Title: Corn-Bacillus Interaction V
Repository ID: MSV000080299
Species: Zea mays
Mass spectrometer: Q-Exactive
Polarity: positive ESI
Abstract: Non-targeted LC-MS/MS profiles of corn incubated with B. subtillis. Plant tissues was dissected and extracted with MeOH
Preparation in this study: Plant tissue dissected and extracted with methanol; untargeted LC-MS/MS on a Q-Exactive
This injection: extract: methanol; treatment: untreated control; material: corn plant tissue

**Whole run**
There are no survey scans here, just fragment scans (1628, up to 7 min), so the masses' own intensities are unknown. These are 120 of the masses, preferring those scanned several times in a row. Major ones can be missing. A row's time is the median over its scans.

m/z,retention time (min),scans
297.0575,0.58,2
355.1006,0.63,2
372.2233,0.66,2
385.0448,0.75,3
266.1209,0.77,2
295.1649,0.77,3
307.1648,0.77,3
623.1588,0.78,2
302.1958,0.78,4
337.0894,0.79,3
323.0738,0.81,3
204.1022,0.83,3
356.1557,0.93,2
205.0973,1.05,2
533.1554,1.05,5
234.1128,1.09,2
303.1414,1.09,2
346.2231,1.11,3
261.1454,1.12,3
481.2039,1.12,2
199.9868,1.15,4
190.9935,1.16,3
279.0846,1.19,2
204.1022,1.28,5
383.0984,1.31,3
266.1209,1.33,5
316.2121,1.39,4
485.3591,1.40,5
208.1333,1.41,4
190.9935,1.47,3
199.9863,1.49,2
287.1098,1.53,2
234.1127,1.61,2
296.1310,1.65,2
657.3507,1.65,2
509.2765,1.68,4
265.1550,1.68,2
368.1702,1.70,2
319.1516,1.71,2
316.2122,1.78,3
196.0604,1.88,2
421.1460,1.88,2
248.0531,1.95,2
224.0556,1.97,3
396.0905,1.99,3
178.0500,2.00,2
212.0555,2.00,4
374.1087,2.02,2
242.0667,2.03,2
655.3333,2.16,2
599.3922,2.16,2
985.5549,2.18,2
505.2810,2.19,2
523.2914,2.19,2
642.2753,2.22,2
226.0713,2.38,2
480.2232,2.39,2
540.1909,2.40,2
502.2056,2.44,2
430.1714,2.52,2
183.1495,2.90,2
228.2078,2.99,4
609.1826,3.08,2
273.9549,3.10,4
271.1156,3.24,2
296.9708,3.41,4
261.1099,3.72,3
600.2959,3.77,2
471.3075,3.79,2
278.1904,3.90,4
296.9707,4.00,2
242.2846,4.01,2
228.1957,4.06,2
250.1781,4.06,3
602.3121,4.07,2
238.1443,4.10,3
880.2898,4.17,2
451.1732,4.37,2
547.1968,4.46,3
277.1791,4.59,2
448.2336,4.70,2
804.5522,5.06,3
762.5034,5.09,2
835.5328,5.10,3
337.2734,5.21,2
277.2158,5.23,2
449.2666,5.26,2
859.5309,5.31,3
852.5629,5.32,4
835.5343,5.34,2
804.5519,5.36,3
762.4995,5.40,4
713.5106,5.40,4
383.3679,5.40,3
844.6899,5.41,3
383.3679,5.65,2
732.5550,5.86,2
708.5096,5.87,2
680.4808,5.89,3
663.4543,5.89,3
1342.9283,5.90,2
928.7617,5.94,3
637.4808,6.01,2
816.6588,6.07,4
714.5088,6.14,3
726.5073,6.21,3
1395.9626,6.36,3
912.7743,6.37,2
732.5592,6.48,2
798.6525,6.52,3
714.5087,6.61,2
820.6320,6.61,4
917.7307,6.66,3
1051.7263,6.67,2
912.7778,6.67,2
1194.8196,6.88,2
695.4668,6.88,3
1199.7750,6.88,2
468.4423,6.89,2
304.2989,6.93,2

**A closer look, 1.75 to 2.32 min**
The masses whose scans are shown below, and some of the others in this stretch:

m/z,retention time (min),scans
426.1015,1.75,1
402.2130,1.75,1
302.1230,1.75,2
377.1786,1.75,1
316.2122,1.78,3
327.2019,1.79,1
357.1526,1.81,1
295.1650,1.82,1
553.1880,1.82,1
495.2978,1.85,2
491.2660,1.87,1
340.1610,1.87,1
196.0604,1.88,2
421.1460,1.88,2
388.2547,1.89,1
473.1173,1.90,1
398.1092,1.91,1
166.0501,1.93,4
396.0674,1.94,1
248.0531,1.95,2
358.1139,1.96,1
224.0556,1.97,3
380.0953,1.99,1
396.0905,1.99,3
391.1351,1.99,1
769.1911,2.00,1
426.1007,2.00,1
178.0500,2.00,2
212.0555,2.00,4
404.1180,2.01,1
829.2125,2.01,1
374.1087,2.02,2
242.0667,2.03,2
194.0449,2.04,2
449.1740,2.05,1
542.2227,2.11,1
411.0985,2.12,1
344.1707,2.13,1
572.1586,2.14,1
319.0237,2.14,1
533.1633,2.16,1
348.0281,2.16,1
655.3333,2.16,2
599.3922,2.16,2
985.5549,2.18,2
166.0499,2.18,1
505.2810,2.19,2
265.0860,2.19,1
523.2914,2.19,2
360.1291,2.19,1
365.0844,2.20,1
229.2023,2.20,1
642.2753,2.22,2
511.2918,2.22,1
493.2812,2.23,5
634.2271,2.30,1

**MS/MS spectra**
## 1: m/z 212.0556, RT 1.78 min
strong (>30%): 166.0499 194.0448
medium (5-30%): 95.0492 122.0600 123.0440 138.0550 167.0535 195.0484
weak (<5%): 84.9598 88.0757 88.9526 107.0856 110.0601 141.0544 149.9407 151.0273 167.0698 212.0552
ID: Fragments: 194.0448 C9H8NO4+, 166.0499 C8H8NO3+. The ion is C9H10NO5+. Confidence 1.00.

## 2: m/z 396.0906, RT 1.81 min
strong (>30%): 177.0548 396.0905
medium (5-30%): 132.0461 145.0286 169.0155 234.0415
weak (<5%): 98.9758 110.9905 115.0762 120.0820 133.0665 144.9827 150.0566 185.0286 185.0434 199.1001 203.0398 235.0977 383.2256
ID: Tentatively DIMBOA + O-Hex, COc1ccc2c(c1)OC(OC1OC(CO)C(O)C(O)C1O)C(=O)N2O or a related isomer (C15H19NO10, [M+Na]+). A better scan would help confirm this. Confidence 0.63.

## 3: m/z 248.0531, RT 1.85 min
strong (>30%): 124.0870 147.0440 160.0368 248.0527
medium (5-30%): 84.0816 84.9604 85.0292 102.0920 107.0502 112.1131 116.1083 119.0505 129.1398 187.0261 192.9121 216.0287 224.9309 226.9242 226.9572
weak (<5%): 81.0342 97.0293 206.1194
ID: The ion is C10H11NNaO5+. This ion alone may not settle the call.

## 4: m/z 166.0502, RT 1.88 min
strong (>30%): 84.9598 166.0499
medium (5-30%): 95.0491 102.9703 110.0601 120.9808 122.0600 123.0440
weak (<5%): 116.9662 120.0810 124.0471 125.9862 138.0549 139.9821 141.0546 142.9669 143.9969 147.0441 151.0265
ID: Precursor loses HNCO to 123.0440. The ion is C8H8NO3+. Possibly formed in the source.

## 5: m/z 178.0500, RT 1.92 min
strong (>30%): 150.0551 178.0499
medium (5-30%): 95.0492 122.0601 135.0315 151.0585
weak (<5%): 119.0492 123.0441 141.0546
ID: The ion is C9H8NO3+. Possibly formed in the source. Confidence 1.00.

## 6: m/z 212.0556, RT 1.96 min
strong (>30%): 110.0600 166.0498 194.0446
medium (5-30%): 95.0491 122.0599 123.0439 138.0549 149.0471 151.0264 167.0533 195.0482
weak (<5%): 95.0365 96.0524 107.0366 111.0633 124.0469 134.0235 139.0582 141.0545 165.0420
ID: Fragment formulas: 194.0446 C9H8NO4+, 166.0498 C8H8NO3+, 110.0600 C6H8NO+. The ion is C9H10NO5+. Confidence 1.00.

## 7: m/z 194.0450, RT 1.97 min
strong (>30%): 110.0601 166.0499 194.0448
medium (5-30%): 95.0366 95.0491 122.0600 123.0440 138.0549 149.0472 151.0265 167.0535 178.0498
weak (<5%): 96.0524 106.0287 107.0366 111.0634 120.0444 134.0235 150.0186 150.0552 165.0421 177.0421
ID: Peaks explained: 166.0499 C8H8NO3+, 110.0601 C6H8NO+. The ion is C9H8NO4+. Confidence 1.00.

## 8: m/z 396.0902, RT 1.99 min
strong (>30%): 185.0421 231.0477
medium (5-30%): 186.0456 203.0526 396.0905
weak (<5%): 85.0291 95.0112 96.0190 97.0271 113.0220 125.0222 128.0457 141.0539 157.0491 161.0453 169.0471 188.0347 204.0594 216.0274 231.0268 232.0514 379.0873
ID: Assigned product ions: 231.0477 C7H12NaO7+, 203.0526 C6H12NaO6+, 185.0421 C6H10NaO5+. [M+Na]+ of C15H19NO10; probably DIMBOA + O-Hex, COc1ccc2c(c1)OC(OC1OC(CO)C(O)C(O)C1O)C(=O)N2O or a near isomer. Confidence 0.86.

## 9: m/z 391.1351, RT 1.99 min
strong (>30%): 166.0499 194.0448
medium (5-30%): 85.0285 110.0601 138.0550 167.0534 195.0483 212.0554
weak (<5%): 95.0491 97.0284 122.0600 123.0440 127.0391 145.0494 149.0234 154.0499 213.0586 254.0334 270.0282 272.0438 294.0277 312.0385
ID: Elutes with scan 8, and the two masses fit one molecule, C15H19NO10, as [M+Na]+ there and [M+NH4]+ here. Assigned product ions: 212.0554 C9H10NO5+, 194.0448 C9H8NO4+, 166.0499 C8H8NO3+, 85.0285 C4H5O2+. [M+NH4]+ of C15H19NO10: DIMBOA + O-Hex, COc1ccc2c(c1)OC(OC1OC(CO)C(O)C(O)C1O)C(=O)N2O, or an isomer much like it. Confidence 0.90. Likely class: Organooxygen compounds.

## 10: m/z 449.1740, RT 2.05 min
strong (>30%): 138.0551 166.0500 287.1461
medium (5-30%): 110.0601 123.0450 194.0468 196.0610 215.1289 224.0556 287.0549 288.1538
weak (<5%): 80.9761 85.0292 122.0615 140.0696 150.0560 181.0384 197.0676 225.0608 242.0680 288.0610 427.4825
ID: By mass alone: 138.0551 C7H8NO2+, 123.0450 C7H7O2+, 110.0601 C6H8NO+.

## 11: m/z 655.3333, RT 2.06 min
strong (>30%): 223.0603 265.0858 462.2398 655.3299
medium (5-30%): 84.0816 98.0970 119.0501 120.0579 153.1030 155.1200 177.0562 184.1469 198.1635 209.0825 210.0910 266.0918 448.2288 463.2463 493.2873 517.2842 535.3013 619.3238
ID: By mass alone: 153.1030 C8H13N2O+, 98.0970 C6H12N+, 84.0816 C5H10N+. Often a marker: 84.0816 (lysine or pipecolate immonium); isomers are possible.

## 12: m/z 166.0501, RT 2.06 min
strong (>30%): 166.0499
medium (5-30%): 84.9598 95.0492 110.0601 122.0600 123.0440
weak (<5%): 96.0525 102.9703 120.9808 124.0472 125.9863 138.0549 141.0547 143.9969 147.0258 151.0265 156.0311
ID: Precursor loses CO to 138.0549, HNCO to 123.0440, CO2 to 122.0600. The ion is C8H8NO3+. Possibly formed in the source. Confidence 0.98.

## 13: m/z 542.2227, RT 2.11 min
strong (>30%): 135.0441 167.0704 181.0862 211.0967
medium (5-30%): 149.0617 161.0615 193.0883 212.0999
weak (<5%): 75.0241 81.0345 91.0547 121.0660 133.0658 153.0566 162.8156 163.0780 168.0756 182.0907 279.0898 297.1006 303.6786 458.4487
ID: Ion formula probably C25H36NO12+. This ion alone may not settle the call. Confidence 0.70.

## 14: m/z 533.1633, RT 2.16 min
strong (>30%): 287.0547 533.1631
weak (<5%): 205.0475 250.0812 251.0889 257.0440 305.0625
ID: Ion C24H30NaO12+, likely [M+Na]+ of C24H30O12; structure open. A better scan would help confirm this. Confidence 0.79.

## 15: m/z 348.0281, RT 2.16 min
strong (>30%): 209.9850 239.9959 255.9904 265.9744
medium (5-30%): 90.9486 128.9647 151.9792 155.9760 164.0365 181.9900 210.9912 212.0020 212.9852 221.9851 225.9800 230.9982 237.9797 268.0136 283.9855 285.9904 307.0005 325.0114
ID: Unassigned.

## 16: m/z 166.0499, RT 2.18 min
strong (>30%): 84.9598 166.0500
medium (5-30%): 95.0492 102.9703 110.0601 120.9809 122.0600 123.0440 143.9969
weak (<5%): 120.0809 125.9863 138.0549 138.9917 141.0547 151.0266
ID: The ion is C8H8NO3+. Possibly formed in the source. Some main peaks are unassigned, so the spectrum may be mixed.

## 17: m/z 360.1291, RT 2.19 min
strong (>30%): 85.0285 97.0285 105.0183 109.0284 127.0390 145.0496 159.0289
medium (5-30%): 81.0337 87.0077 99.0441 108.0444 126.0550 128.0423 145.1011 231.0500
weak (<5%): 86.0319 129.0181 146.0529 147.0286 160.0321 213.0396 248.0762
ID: [M+NH4]+ of C15H18O9; probably O=C(O)CC(=O)OCC1OC(Oc2ccccc2)C(O)C(O)C1O or a near isomer. Confidence 0.72.

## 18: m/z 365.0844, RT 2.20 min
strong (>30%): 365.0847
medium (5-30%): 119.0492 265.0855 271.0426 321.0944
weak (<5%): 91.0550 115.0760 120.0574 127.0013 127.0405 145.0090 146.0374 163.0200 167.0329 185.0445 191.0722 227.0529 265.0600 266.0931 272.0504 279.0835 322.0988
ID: Elutes with scan 17, and the two masses fit one molecule, C15H18O9, as [M+NH4]+ there and [M+Na]+ here. Precursor loses CO2 to 321.0944, C3H2O3 to 279.0835. Peaks explained: 321.0944 C14H18NaO7+, 279.0835 C12H16NaO6+, 271.0426 C9H12NaO8+, 227.0529 C8H12NaO6+, 119.0492 C8H7O+, 91.0550 C7H7+. Tentatively O=C(O)CC(=O)OCC1OC(Oc2ccccc2)C(O)C(O)C1O or a related isomer (C15H18O9, [M+Na]+). Confidence 0.68.

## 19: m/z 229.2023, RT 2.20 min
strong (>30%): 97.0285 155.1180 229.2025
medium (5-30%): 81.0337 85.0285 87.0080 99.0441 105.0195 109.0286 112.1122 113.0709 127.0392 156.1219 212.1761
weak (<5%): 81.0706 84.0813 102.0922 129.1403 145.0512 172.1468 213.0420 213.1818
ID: Precursor loses NH3 to 212.1761. Ion C11H25N4O+, likely [M+H]+ of C11H24N4O; structure open. A better scan would help confirm this. Confidence 0.85.
Ranked candidates for C11H24N4O [M+H]+: N-(3-aminopropyl)-N'-(3-isocyanatopropyl)butane-1,4-diamine, NCCCNCCCCNCCCN=C=O 0.12; NCCCNCCCCN1CCCNC1=O (in silico) 0.10; something else 0.78

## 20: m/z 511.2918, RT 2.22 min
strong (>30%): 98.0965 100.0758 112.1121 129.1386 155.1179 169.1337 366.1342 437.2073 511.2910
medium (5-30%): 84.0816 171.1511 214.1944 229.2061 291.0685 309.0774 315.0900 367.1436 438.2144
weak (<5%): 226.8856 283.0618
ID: Ion formula probably C28H39N4O5+. This ion alone may not settle the call. Confidence 0.89.

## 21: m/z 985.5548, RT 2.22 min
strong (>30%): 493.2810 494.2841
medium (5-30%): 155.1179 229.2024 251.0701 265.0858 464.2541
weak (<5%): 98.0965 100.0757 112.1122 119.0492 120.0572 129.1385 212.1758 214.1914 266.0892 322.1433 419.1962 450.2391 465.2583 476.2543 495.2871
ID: Ion formula probably C56H73N8O8+. Confidence 0.62.

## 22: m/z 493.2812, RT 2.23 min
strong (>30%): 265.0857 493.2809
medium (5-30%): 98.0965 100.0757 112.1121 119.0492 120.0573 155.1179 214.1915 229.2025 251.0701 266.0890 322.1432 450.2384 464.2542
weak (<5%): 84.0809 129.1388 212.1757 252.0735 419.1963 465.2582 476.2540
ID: Precursor loses NH3 to 476.2540. Tentatively O=C1C2c3cc(ccc3OC2c2ccc(O)cc2)C2CC(O)=NCCCN1CCCCNCCCN2 or a related isomer (C28H36N4O4, [M+H]+). Confidence 0.52. Likely class: 2-arylbenzofuran flavonoids.
Ranked candidates for C28H36N4O4 [M+H]+: O=C1C2c3cc(ccc3OC2c2ccc(O)cc2)C2CC(O)=NCCCN1CCCCNCCCN2 0.35; O=C1CC2NCCCNCCCCN(CCCN1)C(=O)C=Cc1ccc(O)c(c1)Oc1ccc2cc1 0.12; O=C1CC2NCCCNCCCCN(CCCN1)C(=O)C1c3c(cccc32)OC1c1ccc(O)cc1 0.11; O=C1CC2NCCCCNCCCN(CCCN1)C(=O)C1c3cc2ccc3OC1c1ccc(O)cc1 0.06; something else 0.36

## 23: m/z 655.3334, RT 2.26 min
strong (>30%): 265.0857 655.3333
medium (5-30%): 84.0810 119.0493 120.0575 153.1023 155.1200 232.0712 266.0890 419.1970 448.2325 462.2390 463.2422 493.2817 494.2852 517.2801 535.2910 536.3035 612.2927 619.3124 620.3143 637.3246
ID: Precursor loses H2O to 637.3246, 2 H2O to 619.3124, C6H10O5 to 493.2817. Fragments: 619.3124 C34H43N4O7+, 612.2927 C32H42N3O9+, 265.0857 C17H13O3+. Ion formula probably C34H47N4O9+. Confidence 0.56.

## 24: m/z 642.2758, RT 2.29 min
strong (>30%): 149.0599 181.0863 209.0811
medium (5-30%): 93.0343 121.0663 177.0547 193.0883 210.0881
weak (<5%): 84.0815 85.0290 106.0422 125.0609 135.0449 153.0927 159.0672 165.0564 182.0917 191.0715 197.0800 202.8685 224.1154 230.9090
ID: Ion C30H44NO14+, likely [M+NH4]+ of C30H40O14; structure open. Confidence 0.88.

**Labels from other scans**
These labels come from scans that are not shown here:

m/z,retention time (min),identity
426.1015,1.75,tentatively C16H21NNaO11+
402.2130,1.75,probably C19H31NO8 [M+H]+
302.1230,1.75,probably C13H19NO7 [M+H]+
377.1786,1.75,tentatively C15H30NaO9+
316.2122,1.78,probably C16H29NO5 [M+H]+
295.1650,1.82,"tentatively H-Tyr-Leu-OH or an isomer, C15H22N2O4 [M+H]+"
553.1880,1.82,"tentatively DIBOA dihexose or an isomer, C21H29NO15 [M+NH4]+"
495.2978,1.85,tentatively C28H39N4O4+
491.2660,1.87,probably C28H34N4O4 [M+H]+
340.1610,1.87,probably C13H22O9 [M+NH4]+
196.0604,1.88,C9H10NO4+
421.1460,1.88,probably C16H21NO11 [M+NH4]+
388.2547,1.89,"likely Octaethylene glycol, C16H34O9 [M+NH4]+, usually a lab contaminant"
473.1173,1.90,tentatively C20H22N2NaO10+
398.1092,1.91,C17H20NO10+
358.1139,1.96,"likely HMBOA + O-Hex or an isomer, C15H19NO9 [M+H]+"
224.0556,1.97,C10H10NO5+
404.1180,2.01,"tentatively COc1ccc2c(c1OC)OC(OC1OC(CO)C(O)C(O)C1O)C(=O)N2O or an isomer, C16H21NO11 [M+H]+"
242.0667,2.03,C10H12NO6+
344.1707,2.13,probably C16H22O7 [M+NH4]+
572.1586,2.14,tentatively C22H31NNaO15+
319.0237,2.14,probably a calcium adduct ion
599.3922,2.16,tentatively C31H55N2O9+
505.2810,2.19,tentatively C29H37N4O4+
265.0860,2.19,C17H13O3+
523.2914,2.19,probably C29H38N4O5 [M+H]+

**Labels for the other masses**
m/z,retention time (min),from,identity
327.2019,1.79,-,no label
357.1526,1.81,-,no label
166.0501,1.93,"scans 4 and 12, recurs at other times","probably C8H8NO3+ (perhaps background, or a peak's tail)"
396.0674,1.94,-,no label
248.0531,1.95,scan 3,probably C10H11NNaO5+
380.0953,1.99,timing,probably [M+Na]+ of the molecule that gives 358.1139 (likely HMBOA + O-Hex or an isomer)
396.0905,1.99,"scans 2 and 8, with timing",probably [M+Na]+ of the molecule that gives 391.1351 (DIMBOA + O-Hex or an isomer)
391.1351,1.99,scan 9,"DIMBOA + O-Hex or an isomer, C15H19NO10 [M+NH4]+"
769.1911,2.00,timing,probably [2M+Na]+ of the molecule that gives 391.1351 (DIMBOA + O-Hex or an isomer)
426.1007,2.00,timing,probably [M+Na]+ of the molecule that gives 404.1180 (C16H21NO11)
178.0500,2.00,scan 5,C9H8NO3+
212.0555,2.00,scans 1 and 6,C9H10NO5+
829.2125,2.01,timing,probably [2M+Na]+ of the molecule that gives 404.1180 (C16H21NO11)
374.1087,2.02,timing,probably [M+H]+ of the molecule that gives 391.1351 (DIMBOA + O-Hex or an isomer)
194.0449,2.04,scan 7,C9H8NO4+
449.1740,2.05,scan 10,no label
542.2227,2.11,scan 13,tentatively C25H36NO12+
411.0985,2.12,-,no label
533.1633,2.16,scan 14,probably C24H30O12 [M+Na]+
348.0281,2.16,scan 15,no label
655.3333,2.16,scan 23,tentatively C34H47N4O9+
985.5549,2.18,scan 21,tentatively C56H73N8O8+
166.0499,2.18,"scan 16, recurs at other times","probably C8H8NO3+ (the spectrum may be mixed) (perhaps background, or a peak's tail)"
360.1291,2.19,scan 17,"likely O=C(O)CC(=O)OCC1OC(Oc2ccccc2)C(O)C(O)C1O or an isomer, C15H18O9 [M+NH4]+"
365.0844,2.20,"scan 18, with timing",probably [M+Na]+ of the molecule that gives 360.1291 (likely O=C(O)CC(=O)OCC1OC(Oc2ccccc2)C(O)C(O)C1O or an isomer)
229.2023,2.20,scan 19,probably C11H24N4O [M+H]+
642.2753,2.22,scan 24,probably C30H40O14 [M+NH4]+
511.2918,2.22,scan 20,tentatively C28H39N4O5+
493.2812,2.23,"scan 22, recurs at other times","tentatively O=C1C2c3cc(ccc3OC2c2ccc(O)cc2)C2CC(O)=NCCCN1CCCCNCCCN2 or an isomer, C28H36N4O4 [M+H]+ (perhaps background, or a peak's tail)"
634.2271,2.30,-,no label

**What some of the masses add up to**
- At 1.96 min, 2 masses probably come from one molecule, likely HMBOA + O-Hex or an isomer (C15H19NO9): 358.1139 [M+H]+ and 380.0953 [M+Na]+.
- At 1.99 min, 4 masses probably come from one molecule, DIMBOA + O-Hex or an isomer (C15H19NO10): 391.1351 [M+NH4]+, 374.1087 [M+H]+, 396.0905 [M+Na]+ and 769.1911 [2M+Na]+.
- At 2.01 min, 3 masses probably come from one molecule, tentatively COc1ccc2c(c1OC)OC(OC1OC(CO)C(O)C(O)C1O)C(=O)N2O or an isomer (C16H21NO11): 404.1180 [M+H]+, 426.1007 [M+Na]+ and 829.2125 [2M+Na]+.
- At 2.19 min, 2 masses probably come from one molecule, likely O=C(O)CC(=O)OCC1OC(Oc2ccccc2)C(O)C(O)C1O or an isomer (C15H18O9): 360.1291 [M+NH4]+ and 365.0844 [M+Na]+.